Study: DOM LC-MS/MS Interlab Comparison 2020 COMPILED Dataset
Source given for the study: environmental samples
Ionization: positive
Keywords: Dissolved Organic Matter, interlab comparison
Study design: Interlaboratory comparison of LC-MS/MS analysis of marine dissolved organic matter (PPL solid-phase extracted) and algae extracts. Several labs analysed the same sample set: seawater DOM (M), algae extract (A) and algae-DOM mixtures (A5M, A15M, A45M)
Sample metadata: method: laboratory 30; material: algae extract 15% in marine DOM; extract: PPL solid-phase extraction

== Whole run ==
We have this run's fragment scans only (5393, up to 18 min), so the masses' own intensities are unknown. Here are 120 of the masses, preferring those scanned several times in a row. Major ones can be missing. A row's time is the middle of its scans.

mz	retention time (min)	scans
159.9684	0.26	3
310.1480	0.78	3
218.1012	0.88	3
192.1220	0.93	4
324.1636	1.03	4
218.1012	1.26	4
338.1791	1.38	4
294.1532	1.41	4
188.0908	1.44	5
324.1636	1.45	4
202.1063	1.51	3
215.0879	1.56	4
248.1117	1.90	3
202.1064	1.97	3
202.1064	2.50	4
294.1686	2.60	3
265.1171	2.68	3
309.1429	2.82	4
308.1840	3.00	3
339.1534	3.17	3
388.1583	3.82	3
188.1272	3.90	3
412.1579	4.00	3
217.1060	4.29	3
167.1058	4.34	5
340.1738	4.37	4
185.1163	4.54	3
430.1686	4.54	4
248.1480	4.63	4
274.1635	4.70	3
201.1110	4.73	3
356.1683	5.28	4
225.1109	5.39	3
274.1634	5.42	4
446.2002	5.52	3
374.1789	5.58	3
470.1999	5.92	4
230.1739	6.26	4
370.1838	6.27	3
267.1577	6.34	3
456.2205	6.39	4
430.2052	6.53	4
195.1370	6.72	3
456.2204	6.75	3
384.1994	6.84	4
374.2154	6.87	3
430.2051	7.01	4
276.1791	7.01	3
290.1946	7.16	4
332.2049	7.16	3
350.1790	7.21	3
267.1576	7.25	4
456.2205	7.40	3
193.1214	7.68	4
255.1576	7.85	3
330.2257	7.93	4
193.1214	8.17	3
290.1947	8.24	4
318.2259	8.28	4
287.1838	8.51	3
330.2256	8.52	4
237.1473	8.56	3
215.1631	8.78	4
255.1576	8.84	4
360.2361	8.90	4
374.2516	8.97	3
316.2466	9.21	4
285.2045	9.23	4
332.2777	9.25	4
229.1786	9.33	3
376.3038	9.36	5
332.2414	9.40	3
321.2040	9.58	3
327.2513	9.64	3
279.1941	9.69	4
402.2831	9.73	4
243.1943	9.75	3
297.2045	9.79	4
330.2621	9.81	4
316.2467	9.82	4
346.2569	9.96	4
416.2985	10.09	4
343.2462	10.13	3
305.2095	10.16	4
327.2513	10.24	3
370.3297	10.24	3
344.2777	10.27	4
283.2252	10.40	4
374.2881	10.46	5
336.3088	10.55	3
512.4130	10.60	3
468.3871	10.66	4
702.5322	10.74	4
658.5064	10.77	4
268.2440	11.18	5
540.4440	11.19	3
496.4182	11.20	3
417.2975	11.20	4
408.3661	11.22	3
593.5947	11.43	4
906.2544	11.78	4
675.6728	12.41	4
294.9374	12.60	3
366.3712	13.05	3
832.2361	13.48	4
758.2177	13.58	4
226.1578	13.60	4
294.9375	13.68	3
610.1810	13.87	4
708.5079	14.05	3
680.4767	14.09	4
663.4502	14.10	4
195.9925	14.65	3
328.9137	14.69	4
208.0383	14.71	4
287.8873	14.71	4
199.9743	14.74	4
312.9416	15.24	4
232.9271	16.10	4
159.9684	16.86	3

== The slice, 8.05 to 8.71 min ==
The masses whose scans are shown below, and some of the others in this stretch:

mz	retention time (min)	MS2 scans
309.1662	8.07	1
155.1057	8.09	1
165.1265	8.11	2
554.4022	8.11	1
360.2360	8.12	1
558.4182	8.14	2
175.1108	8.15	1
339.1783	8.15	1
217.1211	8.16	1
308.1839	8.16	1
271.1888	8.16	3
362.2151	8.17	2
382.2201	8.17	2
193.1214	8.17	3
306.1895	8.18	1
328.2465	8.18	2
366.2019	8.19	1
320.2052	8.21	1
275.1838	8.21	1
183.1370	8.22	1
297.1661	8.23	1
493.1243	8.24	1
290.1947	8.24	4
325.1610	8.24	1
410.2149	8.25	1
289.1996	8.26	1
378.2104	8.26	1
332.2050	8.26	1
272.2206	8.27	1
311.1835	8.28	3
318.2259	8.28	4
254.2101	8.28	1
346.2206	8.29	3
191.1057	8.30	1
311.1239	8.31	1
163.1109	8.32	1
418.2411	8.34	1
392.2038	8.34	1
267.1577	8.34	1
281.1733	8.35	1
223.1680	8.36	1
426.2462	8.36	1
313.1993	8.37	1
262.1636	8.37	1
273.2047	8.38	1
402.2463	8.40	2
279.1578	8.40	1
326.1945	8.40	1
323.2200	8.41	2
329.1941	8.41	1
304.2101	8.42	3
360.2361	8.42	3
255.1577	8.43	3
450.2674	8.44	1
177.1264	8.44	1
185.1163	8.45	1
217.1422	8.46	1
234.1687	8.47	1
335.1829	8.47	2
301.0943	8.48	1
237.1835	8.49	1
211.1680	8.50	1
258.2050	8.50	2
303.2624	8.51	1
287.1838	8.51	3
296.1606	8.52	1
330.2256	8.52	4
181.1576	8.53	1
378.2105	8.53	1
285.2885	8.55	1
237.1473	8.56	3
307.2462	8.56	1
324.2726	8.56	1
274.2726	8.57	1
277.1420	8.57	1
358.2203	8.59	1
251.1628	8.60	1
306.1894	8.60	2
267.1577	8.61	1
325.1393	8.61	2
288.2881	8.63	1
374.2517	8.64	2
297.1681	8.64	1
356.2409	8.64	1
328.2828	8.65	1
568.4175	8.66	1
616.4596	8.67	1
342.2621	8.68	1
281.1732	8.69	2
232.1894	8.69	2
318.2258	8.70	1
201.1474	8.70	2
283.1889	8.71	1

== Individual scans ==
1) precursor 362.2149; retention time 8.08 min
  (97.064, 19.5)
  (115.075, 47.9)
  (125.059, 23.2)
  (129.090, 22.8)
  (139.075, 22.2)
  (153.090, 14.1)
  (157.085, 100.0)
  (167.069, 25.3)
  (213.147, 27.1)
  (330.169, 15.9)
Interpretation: Likely formula C17H28O7 ([M+NH4]+, ion C17H32NO7+). (p = 0.96).
Peak formulas, by exact mass:
- 97.064 C6H9O+
- 115.075 C6H11O2+
- 125.059 C7H9O2+
- 129.090 C7H13O2+
- 139.075 C8H11O2+
- 153.090 C9H13O2+
- 157.085 C8H13O3+
- 167.069 C9H11O3+
- 213.147 C12H21O3+ (loss of C5H11NO4)

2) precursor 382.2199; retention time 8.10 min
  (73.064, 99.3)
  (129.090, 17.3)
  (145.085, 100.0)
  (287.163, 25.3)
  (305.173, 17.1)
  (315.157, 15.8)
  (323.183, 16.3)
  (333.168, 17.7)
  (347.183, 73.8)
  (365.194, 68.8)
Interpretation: Likely formula C20H28O6 ([M+NH4]+, ion C20H32NO6+). (p = 0.99).
Peak formulas, by exact mass:
- 73.064 C4H9O+
- 129.090 C7H13O2+
- 145.085 C7H13O3+
- 287.163 C18H23O3+
- 305.173 C18H25O4+ (loss of C2H7NO2)
- 315.157 C19H23O4+
- 323.183 C18H27O5+ (loss of C2H5NO)
- 333.168 C19H25O5+
- 347.183 C20H27O5+ (loss of H2O + NH3)
- 365.194 C20H29O6+ (loss of NH3)

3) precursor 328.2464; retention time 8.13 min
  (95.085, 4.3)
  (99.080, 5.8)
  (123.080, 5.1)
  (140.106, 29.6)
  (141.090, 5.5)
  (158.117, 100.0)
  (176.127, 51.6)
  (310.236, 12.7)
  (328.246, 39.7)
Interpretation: Level 3: C18H33NO4 | [M+H]+ | CC(C)CC1NC(=O)CCCCCCCC(C)OC(=O)CC1O or isomer.
Peak formulas, by exact mass:
- 123.080 C8H11O+
- 140.106 C8H14NO+ (loss of C10H20O3)
- 158.117 C8H16NO2+ (loss of C10H18O2)
- 176.127 C8H18NO3+ (loss of C10H16O)
- 310.236 C18H32NO3+ (loss of H2O)
- 328.246 precursor

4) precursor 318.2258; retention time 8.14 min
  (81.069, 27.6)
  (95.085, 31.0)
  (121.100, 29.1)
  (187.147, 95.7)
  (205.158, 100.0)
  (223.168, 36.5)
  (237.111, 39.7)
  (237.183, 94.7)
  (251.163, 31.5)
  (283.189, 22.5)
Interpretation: Likely formula C16H28O5 ([M+NH4]+, ion C16H32NO5+). (p = 0.97).
Peak formulas, by exact mass:
- 81.069 C6H9+
- 95.085 C7H11+
- 121.100 C9H13+
- 187.147 C14H19+
- 205.158 C14H21O+
- 223.168 C14H23O2+
- 237.183 C15H25O2+
- 251.163 C15H23O3+
- 283.189 C16H27O4+ (loss of H2O + NH3)

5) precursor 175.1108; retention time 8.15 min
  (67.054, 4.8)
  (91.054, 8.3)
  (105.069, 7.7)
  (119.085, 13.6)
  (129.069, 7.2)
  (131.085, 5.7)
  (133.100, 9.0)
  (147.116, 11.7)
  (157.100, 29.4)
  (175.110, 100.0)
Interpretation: Ion formula C12H15O+; adduct and structure open. May be an in-source fragment. (p = 1.00).
Peak formulas, by exact mass:
- 67.054 C5H7+ (loss of C7H8O)
- 91.054 C7H7+ (loss of C5H8O)
- 105.069 C8H9+ (loss of C4H6O)
- 119.085 C9H11+ (loss of C3H4O)
- 129.069 C10H9+ (loss of C2H6O)
- 131.085 C10H11+ (loss of C2H4O)
- 133.100 C10H13+ (loss of C2H2O)
- 147.116 C11H15+ (loss of CO)
- 157.100 C12H13+ (loss of H2O)
- 175.110 precursor

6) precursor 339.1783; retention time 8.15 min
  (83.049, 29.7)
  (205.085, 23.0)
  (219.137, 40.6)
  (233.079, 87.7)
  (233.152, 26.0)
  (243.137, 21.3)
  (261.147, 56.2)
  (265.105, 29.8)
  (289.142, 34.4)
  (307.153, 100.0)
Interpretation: Ion formula C18H27O6+; adduct and structure open. (p = 1.00).
Peak formulas, by exact mass:
- 83.049 C5H7O+
- 205.085 C12H13O3+ (loss of C6H14O3)
- 219.137 C14H19O2+ (loss of C4H8O4)
- 233.152 C15H21O2+ (loss of C3H6O4)
- 243.137 C16H19O2+
- 261.147 C16H21O3+ (loss of C2H6O3)
- 265.105 C14H17O5+ (loss of C4H10O)
- 289.142 C17H21O4+
- 307.153 C17H23O5+ (loss of CH4O)

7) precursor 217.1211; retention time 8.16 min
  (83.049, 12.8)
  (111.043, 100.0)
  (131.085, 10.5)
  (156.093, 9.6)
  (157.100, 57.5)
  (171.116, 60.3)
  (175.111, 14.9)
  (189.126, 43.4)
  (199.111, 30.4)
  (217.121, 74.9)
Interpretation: Ion formula C14H17O2+; adduct and structure open. (p = 1.00).
Peak formulas, by exact mass:
- 83.049 C5H7O+ (loss of C9H10O)
- 111.043 C6H7O2+ (loss of C8H10)
- 131.085 C10H11+ (loss of C4H6O2)
- 157.100 C12H13+ (loss of C2H4O2)
- 171.116 C13H15+ (loss of CH2O2)
- 175.111 C12H15O+ (loss of C2H2O)
- 189.126 C13H17O+ (loss of CO)
- 199.111 C14H15O+ (loss of H2O)
- 217.121 precursor

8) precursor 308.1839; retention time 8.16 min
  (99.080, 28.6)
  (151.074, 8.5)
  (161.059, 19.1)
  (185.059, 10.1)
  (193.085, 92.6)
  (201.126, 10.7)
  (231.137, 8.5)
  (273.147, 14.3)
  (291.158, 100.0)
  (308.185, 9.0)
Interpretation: Likely formula C17H22O4 ([M+NH4]+, ion C17H26NO4+). (p = 0.99).
Peak formulas, by exact mass:
- 99.080 C6H11O+
- 151.074 C9H11O2+ (loss of C8H15NO2)
- 161.059 C10H9O2+ (loss of C7H17NO2)
- 193.085 C11H13O3+ (loss of C6H13NO)
- 201.126 C14H17O+ (loss of C3H9NO3)
- 231.137 C15H19O2+ (loss of C2H7NO2)
- 273.147 C17H21O3+ (loss of H2O + NH3)
- 291.158 C17H23O4+ (loss of NH3)
- 308.185 precursor

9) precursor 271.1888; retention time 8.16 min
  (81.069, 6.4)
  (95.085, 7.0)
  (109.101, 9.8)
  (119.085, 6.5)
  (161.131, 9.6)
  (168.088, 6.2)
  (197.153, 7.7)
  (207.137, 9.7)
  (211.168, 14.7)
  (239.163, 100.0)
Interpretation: Likely formula C15H26O4 ([M+H]+, ion C15H27O4+). (p = 0.94).
Peak formulas, by exact mass:
- 81.069 C6H9+ (loss of C9H18O4)
- 95.085 C7H11+ (loss of C8H16O4)
- 109.101 C8H13+ (loss of C7H14O4)
- 119.085 C9H11+
- 161.131 C12H17+
- 197.153 C12H21O2+ (loss of C3H6O2)
- 207.137 C13H19O2+
- 211.168 C13H23O2+ (loss of C2H4O2)
- 239.163 C14H23O3+ (loss of CH4O)

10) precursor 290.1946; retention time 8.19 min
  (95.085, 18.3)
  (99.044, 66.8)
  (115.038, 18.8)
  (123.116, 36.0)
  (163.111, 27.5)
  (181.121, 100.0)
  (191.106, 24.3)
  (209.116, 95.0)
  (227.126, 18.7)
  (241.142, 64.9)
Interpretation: Ion formula C14H28NO5+; adduct and structure open. (p = 0.99).
Peak formulas, by exact mass:
- 95.085 C7H11+ (loss of C7H17NO5)
- 99.044 C5H7O2+ (loss of C9H21NO3)
- 115.038 C5H7O3+ (loss of C9H21NO2)
- 123.116 C9H15+ (loss of C5H13NO5)
- 163.111 C11H15O+
- 181.121 C11H17O2+
- 191.106 C12H15O2+
- 209.116 C12H17O3+
- 227.126 C12H19O4+
- 241.142 C13H21O4+

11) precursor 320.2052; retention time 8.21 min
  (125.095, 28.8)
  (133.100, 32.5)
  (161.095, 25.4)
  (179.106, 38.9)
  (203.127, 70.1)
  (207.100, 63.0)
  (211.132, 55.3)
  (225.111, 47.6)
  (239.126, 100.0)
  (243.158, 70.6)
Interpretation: Likely formula C15H26O6 ([M+NH4]+, ion C15H30NO6+). (p = 0.99).
Peak formulas, by exact mass:
- 125.095 C8H13O+ (loss of C7H17NO5)
- 133.100 C10H13+
- 161.095 C11H13O+
- 203.127 C10H19O4+ (loss of C5H11NO2)
- 207.100 C12H15O3+
- 211.132 C12H19O3+
- 225.111 C12H17O4+
- 239.126 C13H19O4+
- 243.158 C13H23O4+ (loss of C2H7NO2)

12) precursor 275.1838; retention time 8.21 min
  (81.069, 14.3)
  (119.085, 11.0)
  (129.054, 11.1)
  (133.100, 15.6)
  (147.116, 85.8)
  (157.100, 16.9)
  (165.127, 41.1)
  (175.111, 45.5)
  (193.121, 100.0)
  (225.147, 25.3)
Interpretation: Likely formula C14H26O5 ([M+H]+, ion C14H27O5+). (p = 1.00).
Peak formulas, by exact mass:
- 81.069 C6H9+ (loss of C8H18O5)
- 119.085 C9H11+
- 129.054 C6H9O3+ (loss of C8H18O2)
- 133.100 C10H13+
- 147.116 C11H15+
- 157.100 C12H13+
- 165.127 C11H17O+
- 175.111 C12H15O+
- 193.121 C12H17O2+
- 225.147 C13H21O3+
Candidates for C14H26O5 [M+H]+, with the chance of each:
- dimethyl 3-hydroxydodecanedioate, COC(=O)CCCCCCCCC(O)CC(=O)OC 11%
- other 89%

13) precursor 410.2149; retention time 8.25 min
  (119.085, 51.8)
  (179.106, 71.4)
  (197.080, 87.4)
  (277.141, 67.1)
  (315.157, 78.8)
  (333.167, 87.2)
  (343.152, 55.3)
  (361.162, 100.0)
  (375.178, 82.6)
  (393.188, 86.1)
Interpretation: Likely formula C21H28O7 ([M+NH4]+, ion C21H32NO7+). (p = 0.96).
Peak formulas, by exact mass:
- 119.085 C9H11+
- 179.106 C11H15O2+
- 197.080 C10H13O4+
- 277.141 C16H21O4+ (loss of C5H11NO3)
- 315.157 C19H23O4+
- 343.152 C20H23O5+
- 361.162 C20H25O6+
- 375.178 C21H27O6+ (loss of H2O + NH3)
- 393.188 C21H29O7+ (loss of NH3)

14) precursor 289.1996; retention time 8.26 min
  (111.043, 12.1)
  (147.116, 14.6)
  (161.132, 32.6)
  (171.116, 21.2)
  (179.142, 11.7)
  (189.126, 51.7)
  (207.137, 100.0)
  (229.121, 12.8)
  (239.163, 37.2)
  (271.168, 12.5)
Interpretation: Likely formula C15H28O5 ([M+H]+, ion C15H29O5+). (p = 0.99).
Peak formulas, by exact mass:
- 111.043 C6H7O2+
- 147.116 C11H15+
- 161.132 C12H17+
- 171.116 C13H15+
- 179.142 C12H19O+
- 189.126 C13H17O+
- 207.137 C13H19O2+
- 239.163 C14H23O3+

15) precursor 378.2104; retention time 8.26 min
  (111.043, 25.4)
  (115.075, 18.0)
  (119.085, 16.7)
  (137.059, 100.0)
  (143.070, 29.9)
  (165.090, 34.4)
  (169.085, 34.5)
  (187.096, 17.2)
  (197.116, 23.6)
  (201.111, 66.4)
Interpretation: Likely formula C17H28O8 ([M+NH4]+, ion C17H32NO8+). (p = 0.98).
Peak formulas, by exact mass:
- 111.043 C6H7O2+
- 115.075 C6H11O2+
- 119.085 C9H11+
- 137.059 C8H9O2+
- 143.070 C7H11O3+
- 165.090 C10H13O2+
- 169.085 C9H13O3+
- 187.096 C9H15O4+ (loss of C8H17NO4)
- 197.116 C11H17O3+ (loss of C6H15NO5)
- 201.111 C10H17O4+ (loss of C7H15NO4)

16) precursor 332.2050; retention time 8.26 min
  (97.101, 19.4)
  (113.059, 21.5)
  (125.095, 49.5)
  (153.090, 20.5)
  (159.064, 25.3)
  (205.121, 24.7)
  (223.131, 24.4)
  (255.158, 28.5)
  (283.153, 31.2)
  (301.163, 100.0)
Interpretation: Ion formula C16H30NO6+; adduct and structure open. (p = 1.00).
Peak formulas, by exact mass:
- 97.101 C7H13+
- 113.059 C6H9O2+
- 125.095 C8H13O+
- 153.090 C9H13O2+ (loss of C7H17NO4)
- 159.064 C7H11O4+ (loss of C9H19NO2)
- 205.121 C13H17O2+
- 223.131 C13H19O3+
- 255.158 C14H23O4+ (loss of C2H7NO2)
- 283.153 C15H23O5+
- 301.163 C15H25O6+ (loss of CH5N)

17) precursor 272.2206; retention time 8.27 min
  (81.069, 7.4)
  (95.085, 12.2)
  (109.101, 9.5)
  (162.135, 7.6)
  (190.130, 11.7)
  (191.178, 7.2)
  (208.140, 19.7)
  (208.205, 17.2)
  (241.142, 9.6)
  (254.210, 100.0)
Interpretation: Likely formula C15H29NO3 ([M+H]+, ion C15H30NO3+). (p = 0.87).
Peak formulas, by exact mass:
- 81.069 C6H9+ (loss of C9H21NO3)
- 95.085 C7H11+ (loss of C8H19NO3)
- 109.101 C8H13+ (loss of C7H17NO3)
- 191.178 C14H23+
- 208.205 C14H26N+ (loss of CH2O2 + H2O)
- 254.210 C15H28NO2+ (loss of H2O)

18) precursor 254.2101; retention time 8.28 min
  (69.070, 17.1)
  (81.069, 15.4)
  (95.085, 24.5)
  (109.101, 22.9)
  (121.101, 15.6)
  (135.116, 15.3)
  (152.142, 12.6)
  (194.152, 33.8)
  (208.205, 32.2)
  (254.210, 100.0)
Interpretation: Ion formula C15H28NO2+; adduct and structure open. (p = 0.97).
Peak formulas, by exact mass:
- 69.070 C5H9+ (loss of C10H19NO2)
- 81.069 C6H9+ (loss of C9H19NO2)
- 95.085 C7H11+ (loss of C8H17NO2)
- 109.101 C8H13+ (loss of C7H15NO2)
- 121.101 C9H13+ (loss of C6H15NO2)
- 135.116 C10H15+ (loss of C5H13NO2)
- 152.142 C10H18N+ (loss of C5H10O2)
- 194.152 C12H20NO+ (loss of C3H8O)
- 208.205 C14H26N+ (loss of CH2O2)
- 254.210 precursor

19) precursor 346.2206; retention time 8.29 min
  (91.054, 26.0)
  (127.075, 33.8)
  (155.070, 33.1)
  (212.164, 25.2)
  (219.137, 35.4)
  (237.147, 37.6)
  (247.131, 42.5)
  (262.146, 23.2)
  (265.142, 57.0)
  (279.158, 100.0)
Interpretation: Tentative composition C17H32NO6+. (p = 0.78).
Peak formulas, by exact mass:
- 91.054 C7H7+
- 127.075 C7H11O2+
- 155.070 C8H11O3+ (loss of C9H21NO3)
- 212.164 C12H22NO2+ (loss of C5H10O4)
- 219.137 C14H19O2+
- 237.147 C14H21O3+
- 247.131 C15H19O3+
- 265.142 C15H21O4+
- 279.158 C16H23O4+

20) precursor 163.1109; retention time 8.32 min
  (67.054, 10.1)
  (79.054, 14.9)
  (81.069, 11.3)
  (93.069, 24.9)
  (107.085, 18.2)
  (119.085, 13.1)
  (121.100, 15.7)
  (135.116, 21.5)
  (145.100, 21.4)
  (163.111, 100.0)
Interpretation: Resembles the [M+H-H2O]+ spectrum of 3-(2-methylpropyl)-3a,4,5,6-tetrahydro-2-benzofuran-1(3h)-one (CC(C)CC1OC(=O)C2=CCCCC21, m/z 177.1274); the precursor differs by -CH2. That gives C11H15O+. Treat the relationship as a lead only.
Peak formulas, by exact mass:
- 67.054 C5H7+ (loss of C6H8O)
- 79.054 C6H7+ (loss of C5H8O)
- 81.069 C6H9+ (loss of C5H6O)
- 93.069 C7H9+ (loss of C4H6O)
- 107.085 C8H11+ (loss of C3H4O)
- 119.085 C9H11+ (loss of C2H4O)
- 121.100 C9H13+ (loss of C2H2O)
- 135.116 C10H15+ (loss of CO)
- 145.100 C11H13+ (loss of H2O)
- 163.111 precursor

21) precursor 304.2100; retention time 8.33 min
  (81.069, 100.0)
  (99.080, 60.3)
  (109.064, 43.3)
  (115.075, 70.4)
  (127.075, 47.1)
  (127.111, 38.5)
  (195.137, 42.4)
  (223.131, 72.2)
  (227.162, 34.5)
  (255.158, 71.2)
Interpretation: Likely formula C15H26O5 ([M+NH4]+, ion C15H30NO5+). (p = 0.90).
Peak formulas, by exact mass:
- 81.069 C6H9+
- 99.080 C6H11O+
- 109.064 C7H9O+
- 115.075 C6H11O2+ (loss of C9H19NO3)
- 127.075 C7H11O2+ (loss of C8H19NO3)
- 127.111 C8H15O+ (loss of C7H15NO4)
- 195.137 C12H19O2+
- 223.131 C13H19O3+
- 255.158 C14H23O4+

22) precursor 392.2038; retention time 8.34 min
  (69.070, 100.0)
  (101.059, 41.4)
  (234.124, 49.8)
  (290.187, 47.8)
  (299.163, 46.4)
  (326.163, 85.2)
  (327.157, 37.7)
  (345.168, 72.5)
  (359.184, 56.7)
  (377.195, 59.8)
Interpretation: Likely calcium adduct ion: CaC15H37O7Na+. (p = 0.54)

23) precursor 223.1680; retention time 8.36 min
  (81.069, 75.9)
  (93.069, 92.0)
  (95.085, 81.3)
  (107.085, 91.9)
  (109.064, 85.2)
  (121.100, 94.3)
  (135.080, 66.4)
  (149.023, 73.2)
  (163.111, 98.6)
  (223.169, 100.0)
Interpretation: Ion formula C14H23O2+; adduct and structure open. (p = 1.00).
Peak formulas, by exact mass:
- 81.069 C6H9+ (loss of C8H14O2)
- 93.069 C7H9+ (loss of C7H14O2)
- 95.085 C7H11+ (loss of C7H12O2)
- 107.085 C8H11+ (loss of C6H12O2)
- 109.064 C7H9O+ (loss of C7H14O)
- 121.100 C9H13+ (loss of C5H10O2)
- 135.080 C9H11O+ (loss of C5H12O)
- 163.111 C11H15O+ (loss of C3H8O)
- 223.169 precursor

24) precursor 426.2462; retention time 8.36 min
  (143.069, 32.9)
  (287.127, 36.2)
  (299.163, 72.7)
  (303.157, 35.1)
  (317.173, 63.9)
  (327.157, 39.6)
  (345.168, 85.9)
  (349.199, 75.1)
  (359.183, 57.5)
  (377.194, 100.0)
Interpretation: Likely formula C22H32O7 ([M+NH4]+, ion C22H36NO7+). (p = 0.98).
Peak formulas, by exact mass:
- 143.069 C7H11O3+
- 299.163 C19H23O3+
- 317.173 C19H25O4+
- 327.157 C20H23O4+
- 345.168 C20H25O5+
- 349.199 C20H29O5+ (loss of C2H7NO2)
- 359.183 C21H27O5+
- 377.194 C21H29O6+

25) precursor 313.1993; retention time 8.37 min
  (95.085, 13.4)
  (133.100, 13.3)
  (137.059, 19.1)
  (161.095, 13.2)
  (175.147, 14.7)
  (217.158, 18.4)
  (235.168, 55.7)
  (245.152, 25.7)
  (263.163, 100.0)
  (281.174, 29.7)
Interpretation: Likely formula C17H28O5 ([M+H]+, ion C17H29O5+). (p = 0.90).
Peak formulas, by exact mass:
- 95.085 C7H11+
- 133.100 C10H13+ (loss of C7H16O5)
- 137.059 C8H9O2+ (loss of C9H20O3)
- 161.095 C11H13O+
- 175.147 C13H19+ (loss of C4H10O5)
- 217.158 C15H21O+
- 235.168 C15H23O2+ (loss of C2H6O3)
- 245.152 C16H21O2+
- 263.163 C16H23O3+
- 281.174 C16H25O4+ (loss of CH4O)

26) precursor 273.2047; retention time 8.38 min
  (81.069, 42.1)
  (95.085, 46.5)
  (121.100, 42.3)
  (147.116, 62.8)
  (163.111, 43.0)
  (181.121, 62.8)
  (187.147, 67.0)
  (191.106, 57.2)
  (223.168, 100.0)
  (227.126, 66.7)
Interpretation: Likely formula C15H28O4 ([M+H]+, ion C15H29O4+). (p = 0.99).
Peak formulas, by exact mass:
- 81.069 C6H9+ (loss of C9H20O4)
- 95.085 C7H11+ (loss of C8H18O4)
- 121.100 C9H13+
- 147.116 C11H15+
- 187.147 C14H19+
- 223.168 C14H23O2+

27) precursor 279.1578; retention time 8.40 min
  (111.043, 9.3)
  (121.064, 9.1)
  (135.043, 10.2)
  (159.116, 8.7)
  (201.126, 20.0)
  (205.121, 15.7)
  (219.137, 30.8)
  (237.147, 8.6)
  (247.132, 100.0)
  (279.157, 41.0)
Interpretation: Ion formula C16H23O4+; adduct and structure open. (p = 1.00).
Peak formulas, by exact mass:
- 111.043 C6H7O2+ (loss of C10H16O2)
- 121.064 C8H9O+ (loss of C8H14O3)
- 135.043 C8H7O2+ (loss of C8H16O2)
- 159.116 C12H15+ (loss of C4H8O4)
- 201.126 C14H17O+ (loss of C2H6O3)
- 205.121 C13H17O2+ (loss of C3H6O2)
- 219.137 C14H19O2+ (loss of C2H4O2)
- 237.147 C14H21O3+ (loss of C2H2O)
- 247.132 C15H19O3+ (loss of CH4O)
- 279.157 precursor

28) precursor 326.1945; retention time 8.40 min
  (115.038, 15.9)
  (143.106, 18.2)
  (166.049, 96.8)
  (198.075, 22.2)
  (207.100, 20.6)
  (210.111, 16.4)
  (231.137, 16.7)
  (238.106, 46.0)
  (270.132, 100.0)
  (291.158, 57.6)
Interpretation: Ion formula C17H28NO5+; adduct and structure open. (p = 0.99).
Peak formulas, by exact mass:
- 115.038 C5H7O3+
- 143.106 C8H15O2+ (loss of C9H13NO3)
- 166.049 C8H8NO3+ (loss of C9H20O2)
- 198.075 C9H12NO4+ (loss of C8H16O)
- 207.100 C12H15O3+ (loss of C5H13NO2)
- 210.111 C11H16NO3+ (loss of C6H12O2)
- 231.137 C15H19O2+
- 238.106 C12H16NO4+ (loss of C5H12O)
- 270.132 C13H20NO5+ (loss of C4H8)
- 291.158 C17H23O4+ (loss of H2O + NH3)

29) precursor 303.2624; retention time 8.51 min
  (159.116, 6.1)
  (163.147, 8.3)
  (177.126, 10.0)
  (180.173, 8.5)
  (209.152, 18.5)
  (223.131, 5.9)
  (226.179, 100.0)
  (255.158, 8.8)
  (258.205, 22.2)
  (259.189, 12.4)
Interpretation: Neutral losses: C2H7N to 258.205. Formula candidates: C16H35N2O3+ 0.22. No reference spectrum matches.

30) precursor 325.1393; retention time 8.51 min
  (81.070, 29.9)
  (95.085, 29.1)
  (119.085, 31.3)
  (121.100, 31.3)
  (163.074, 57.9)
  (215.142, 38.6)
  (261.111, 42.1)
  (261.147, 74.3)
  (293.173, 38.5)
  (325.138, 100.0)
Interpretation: Ion formula C15H26KO5+; adduct and structure open. This ion alone may not settle the call. (p = 0.93).
Peak formulas, by exact mass:
- 81.070 C6H9+
- 95.085 C7H11+
- 119.085 C9H11+
- 121.100 C9H13+
- 163.074 C10H11O2+
- 215.142 C15H19O+
- 325.138 precursor

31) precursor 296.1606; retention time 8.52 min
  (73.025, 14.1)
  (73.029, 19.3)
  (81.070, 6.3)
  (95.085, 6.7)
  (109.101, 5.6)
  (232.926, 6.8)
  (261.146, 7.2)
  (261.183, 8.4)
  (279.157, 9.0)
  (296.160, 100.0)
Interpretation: Ion formula C14H27KNO3+; adduct and structure open. This ion alone may not settle the call.

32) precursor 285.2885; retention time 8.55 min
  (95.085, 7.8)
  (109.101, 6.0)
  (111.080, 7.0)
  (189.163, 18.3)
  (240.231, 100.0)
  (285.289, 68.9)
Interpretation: Likely N-[3-(Dimethylamino)propyl]dodecanamide, CCCCCCCCCCCC(=O)NCCCN(C)C or a close isomer (C17H36N2O, [M+H]+). (p = 0.73).
Peak formulas, by exact mass:
- 95.085 C7H11+
- 109.101 C8H13+
- 111.080 C7H11O+
- 240.231 C15H30NO+ (loss of C2H7N)
- 285.289 precursor

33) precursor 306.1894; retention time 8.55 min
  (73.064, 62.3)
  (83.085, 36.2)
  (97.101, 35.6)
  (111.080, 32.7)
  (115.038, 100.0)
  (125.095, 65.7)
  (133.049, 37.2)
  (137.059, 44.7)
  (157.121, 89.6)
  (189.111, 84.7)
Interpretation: Likely formula C14H24O6 ([M+NH4]+, ion C14H28NO6+). (p = 0.87).
Peak formulas, by exact mass:
- 73.064 C4H9O+
- 83.085 C6H11+
- 97.101 C7H13+
- 111.080 C7H11O+ (loss of C7H17NO5)
- 115.038 C5H7O3+ (loss of C9H21NO3)
- 125.095 C8H13O+ (loss of C6H15NO5)
- 133.049 C5H9O4+ (loss of C9H19NO2)
- 137.059 C8H9O2+
- 157.121 C9H17O2+ (loss of C5H11NO4)
- 189.111 C9H17O4+ (loss of C5H11NO2)

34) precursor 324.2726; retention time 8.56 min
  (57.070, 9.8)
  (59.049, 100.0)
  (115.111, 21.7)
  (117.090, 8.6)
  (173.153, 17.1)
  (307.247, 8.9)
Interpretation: Likely formula C16H34O5 ([M+NH4]+, ion C16H38NO5+). (p = 0.97).
Peak formulas, by exact mass:
- 57.070 C4H9+
- 59.049 C3H7O+
- 115.111 C7H15O+
- 117.090 C6H13O2+
- 173.153 C10H21O2+
- 307.247 C16H35O5+ (loss of NH3)

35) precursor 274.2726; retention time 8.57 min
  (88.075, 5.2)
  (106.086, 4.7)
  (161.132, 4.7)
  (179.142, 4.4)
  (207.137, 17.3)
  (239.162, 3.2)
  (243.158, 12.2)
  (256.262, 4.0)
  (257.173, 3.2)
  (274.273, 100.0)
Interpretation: Ion formula C16H36NO2+; adduct and structure open.

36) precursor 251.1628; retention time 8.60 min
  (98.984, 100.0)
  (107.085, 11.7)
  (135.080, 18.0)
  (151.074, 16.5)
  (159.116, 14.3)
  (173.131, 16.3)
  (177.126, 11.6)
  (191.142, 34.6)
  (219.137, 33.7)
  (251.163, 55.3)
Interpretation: Ion formula C15H23O3+; adduct and structure open. (p = 1.00).
Peak formulas, by exact mass:
- 107.085 C8H11+ (loss of C7H12O3)
- 135.080 C9H11O+ (loss of C6H12O2)
- 151.074 C9H11O2+ (loss of C6H12O)
- 159.116 C12H15+ (loss of C3H8O3)
- 173.131 C13H17+ (loss of C2H6O3)
- 177.126 C12H17O+ (loss of C3H6O2)
- 191.142 C13H19O+ (loss of C2H4O2)
- 219.137 C14H19O2+ (loss of CH4O)
- 251.163 precursor

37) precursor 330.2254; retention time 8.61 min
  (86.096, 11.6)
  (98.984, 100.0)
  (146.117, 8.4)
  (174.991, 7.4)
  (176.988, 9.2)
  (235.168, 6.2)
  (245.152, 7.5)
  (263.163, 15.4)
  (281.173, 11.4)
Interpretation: Likely formula C17H28O5 ([M+NH4]+, ion C17H32NO5+). Much of the strong signal is not assigned to this ion.

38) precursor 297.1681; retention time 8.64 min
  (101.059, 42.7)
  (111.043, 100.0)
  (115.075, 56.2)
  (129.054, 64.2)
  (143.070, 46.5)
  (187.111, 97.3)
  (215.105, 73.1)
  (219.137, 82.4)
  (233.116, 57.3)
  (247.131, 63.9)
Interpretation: Likely formula C16H24O5 ([M+H]+, ion C16H25O5+). (p = 0.85).
Peak formulas, by exact mass:
- 101.059 C5H9O2+ (loss of C11H16O3)
- 111.043 C6H7O2+ (loss of C10H18O3)
- 115.075 C6H11O2+ (loss of C10H14O3)
- 129.054 C6H9O3+ (loss of C10H16O2)
- 143.070 C7H11O3+ (loss of C9H14O2)
- 187.111 C13H15O+
- 215.105 C14H15O2+
- 219.137 C14H19O2+ (loss of C2H6O3)
- 233.116 C14H17O3+
- 247.131 C15H19O3+

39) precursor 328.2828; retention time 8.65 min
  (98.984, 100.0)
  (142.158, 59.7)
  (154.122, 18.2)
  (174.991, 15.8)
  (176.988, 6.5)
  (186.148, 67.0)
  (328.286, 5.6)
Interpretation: Ion formula C19H38NO3+; adduct and structure open. This scan alone may not settle the call. (p = 0.97).
Peak formulas, by exact mass:
- 142.158 C9H20N+ (loss of C10H18O3)
- 154.122 C9H16NO+ (loss of C10H22O2)
- 186.148 C10H20NO2+ (loss of C9H18O)
- 328.286 precursor

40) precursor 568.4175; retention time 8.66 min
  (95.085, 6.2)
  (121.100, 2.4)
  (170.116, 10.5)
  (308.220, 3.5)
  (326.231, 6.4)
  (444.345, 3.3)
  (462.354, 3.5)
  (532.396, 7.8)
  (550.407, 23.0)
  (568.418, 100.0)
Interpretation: Ion formula C32H58NO7+; adduct and structure open. (p = 0.97).
Peak formulas, by exact mass:
- 95.085 C7H11+
- 121.100 C9H13+
- 170.116 C9H16NO2+
- 308.220 C18H30NO3+
- 326.231 C18H32NO4+
- 462.354 C28H48NO4+ (loss of C4H10O3)
- 532.396 C32H54NO5+ (loss of 2 H2O)
- 550.407 C32H56NO6+ (loss of H2O)
- 568.418 precursor

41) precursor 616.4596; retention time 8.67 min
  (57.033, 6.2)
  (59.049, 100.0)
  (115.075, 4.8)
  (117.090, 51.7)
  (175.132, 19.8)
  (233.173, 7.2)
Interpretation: Likely PPG (10), CC(O)COC(C)COC(C)COC(C)COC(C)COC(C)COC(C)COC(C)COC(C)COC(C)CO (C30H62O11, [M+NH4]+). (p = 0.81).
Peak formulas, by exact mass:
- 57.033 C3H5O+
- 59.049 C3H7O+
- 115.075 C6H11O2+
- 117.090 C6H13O2+
- 175.132 C9H19O3+
- 233.173 C12H25O4+
Candidates for C30H62O11 [M+NH4]+, with the chance of each:
- PPG (10), CC(O)COC(C)COC(C)COC(C)COC(C)COC(C)COC(C)COC(C)COC(C)COC(C)CO 81%
- CC(O)COC(C)COC(C)COC(C)COC(C)COCC(C)OCC(C)OCC(C)OCC(C)OCC(C)O 6%
- other 13%

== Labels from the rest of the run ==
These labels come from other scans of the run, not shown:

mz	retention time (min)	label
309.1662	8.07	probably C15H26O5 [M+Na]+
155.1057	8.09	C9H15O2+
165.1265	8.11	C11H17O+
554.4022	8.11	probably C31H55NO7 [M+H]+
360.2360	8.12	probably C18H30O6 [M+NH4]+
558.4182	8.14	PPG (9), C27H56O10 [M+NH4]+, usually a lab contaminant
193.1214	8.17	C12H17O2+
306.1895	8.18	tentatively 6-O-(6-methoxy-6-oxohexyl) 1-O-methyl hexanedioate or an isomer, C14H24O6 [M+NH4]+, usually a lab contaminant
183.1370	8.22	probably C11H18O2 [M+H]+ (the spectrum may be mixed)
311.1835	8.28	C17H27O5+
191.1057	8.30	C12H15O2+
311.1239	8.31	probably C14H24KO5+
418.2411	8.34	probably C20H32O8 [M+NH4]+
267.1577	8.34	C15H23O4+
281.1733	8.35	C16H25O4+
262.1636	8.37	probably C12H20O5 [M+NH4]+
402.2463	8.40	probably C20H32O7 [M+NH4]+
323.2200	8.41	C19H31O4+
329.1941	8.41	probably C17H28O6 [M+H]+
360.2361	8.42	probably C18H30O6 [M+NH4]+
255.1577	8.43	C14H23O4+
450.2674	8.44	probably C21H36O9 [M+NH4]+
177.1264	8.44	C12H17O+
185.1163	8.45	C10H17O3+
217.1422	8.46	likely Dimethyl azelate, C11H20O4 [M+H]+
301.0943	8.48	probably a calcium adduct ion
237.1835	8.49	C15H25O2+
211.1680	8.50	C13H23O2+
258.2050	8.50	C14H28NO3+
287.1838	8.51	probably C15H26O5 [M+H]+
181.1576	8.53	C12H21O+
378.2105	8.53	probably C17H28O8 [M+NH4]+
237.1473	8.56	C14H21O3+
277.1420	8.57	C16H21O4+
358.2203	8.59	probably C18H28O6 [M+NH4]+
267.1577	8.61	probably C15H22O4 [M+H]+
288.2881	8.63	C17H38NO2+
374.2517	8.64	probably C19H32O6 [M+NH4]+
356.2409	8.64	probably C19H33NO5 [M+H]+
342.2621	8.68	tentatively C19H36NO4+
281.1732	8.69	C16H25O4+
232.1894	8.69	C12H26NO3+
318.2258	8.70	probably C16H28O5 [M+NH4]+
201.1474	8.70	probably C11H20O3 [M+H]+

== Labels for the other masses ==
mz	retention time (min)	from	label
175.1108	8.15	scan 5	C12H15O+
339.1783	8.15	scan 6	C18H27O6+
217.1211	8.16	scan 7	C14H17O2+
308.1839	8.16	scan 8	probably C17H22O4 [M+NH4]+
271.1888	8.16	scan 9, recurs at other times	probably C15H26O4 [M+H]+ (perhaps background, or a peak's tail)
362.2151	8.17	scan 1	probably C17H28O7 [M+NH4]+
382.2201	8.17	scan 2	probably C20H28O6 [M+NH4]+
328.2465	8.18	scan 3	tentatively CC(C)CC1NC(=O)CCCCCCCC(C)OC(=O)CC1O or an isomer, C18H33NO4 [M+H]+
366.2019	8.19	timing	probably [M+K]+ of the molecule that gives 328.2465 (tentatively CC(C)CC1NC(=O)CCCCCCCC(C)OC(=O)CC1O or an isomer)
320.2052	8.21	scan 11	probably C15H26O6 [M+NH4]+
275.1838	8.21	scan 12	probably C14H26O5 [M+H]+
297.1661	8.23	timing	probably [M+Na]+ of the molecule that gives 275.1838 (C14H26O5)
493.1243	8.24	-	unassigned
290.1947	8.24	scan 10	C14H28NO5+
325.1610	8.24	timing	probably [M+Na]+ of the molecule that gives 320.2052 (C15H26O6)
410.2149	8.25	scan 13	probably C21H28O7 [M+NH4]+
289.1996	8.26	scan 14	probably C15H28O5 [M+H]+
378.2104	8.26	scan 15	probably C17H28O8 [M+NH4]+
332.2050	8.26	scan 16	C16H30NO6+
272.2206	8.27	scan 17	probably C15H29NO3 [M+H]+
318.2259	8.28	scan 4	probably C16H28O5 [M+NH4]+
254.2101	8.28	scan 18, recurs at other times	C15H28NO2+ (perhaps background, or a peak's tail)
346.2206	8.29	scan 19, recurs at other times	tentatively C17H32NO6+ (perhaps background, or a peak's tail)
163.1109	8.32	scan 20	C11H15O+
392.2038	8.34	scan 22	probably a calcium adduct ion
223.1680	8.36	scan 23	C14H23O2+
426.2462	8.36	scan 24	probably C22H32O7 [M+NH4]+
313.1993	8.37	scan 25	probably C17H28O5 [M+H]+
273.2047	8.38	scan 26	probably C15H28O4 [M+H]+
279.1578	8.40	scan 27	C16H23O4+
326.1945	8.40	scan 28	C17H28NO5+
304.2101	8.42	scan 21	probably C15H26O5 [M+NH4]+
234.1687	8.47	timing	probably [M+NH4]+ of the molecule that gives 217.1422 (likely Dimethyl azelate)
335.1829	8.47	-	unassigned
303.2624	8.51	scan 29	unassigned
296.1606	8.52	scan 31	probably C14H27KNO3+
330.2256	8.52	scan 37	probably C17H28O5 [M+NH4]+ (the spectrum may be mixed)
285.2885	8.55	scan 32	likely N-[3-(Dimethylamino)propyl]dodecanamide or an isomer, C17H36N2O [M+H]+, usually a lab contaminant
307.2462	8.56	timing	probably [M+H]+ of the molecule that gives 324.2726 (C16H34O5)
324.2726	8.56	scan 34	probably C16H34O5 [M+NH4]+
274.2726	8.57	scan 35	probably C16H36NO2+
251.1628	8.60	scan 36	C15H23O3+
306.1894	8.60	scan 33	probably C14H24O6 [M+NH4]+
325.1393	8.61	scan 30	probably C15H26KO5+
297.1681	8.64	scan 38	probably C16H24O5 [M+H]+
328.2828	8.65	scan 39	probably C19H38NO3+
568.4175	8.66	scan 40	C32H58NO7+
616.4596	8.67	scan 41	likely PPG (10), C30H62O11 [M+NH4]+, usually a lab contaminant
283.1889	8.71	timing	probably [M+H-H2O]+ of the molecule that gives 318.2258 (C16H28O5)

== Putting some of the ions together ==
- At 8.18 min, 2 masses probably come from one molecule, tentatively CC(C)CC1NC(=O)CCCCCCCC(C)OC(=O)CC1O or an isomer (C18H33NO4): 328.2465 [M+H]+ and 366.2019 [M+K]+.
- At 8.21 min, 2 masses probably come from one molecule, C15H26O6: 320.2052 [M+NH4]+ and 325.1610 [M+Na]+.
- At 8.21 min, 2 masses probably come from one molecule, C14H26O5: 275.1838 [M+H]+ and 297.1661 [M+Na]+.
- At 8.46 min, 2 masses probably come from one molecule, likely Dimethyl azelate (C11H20O4): 217.1422 [M+H]+ and 234.1687 [M+NH4]+.
- At 8.56 min, 2 masses probably come from one molecule, C16H34O5: 324.2726 [M+NH4]+ and 307.2462 [M+H]+.
- At 8.70 min, 2 masses probably come from one molecule, C16H28O5: 318.2258 [M+NH4]+ and 283.1889 [M+H-H2O]+.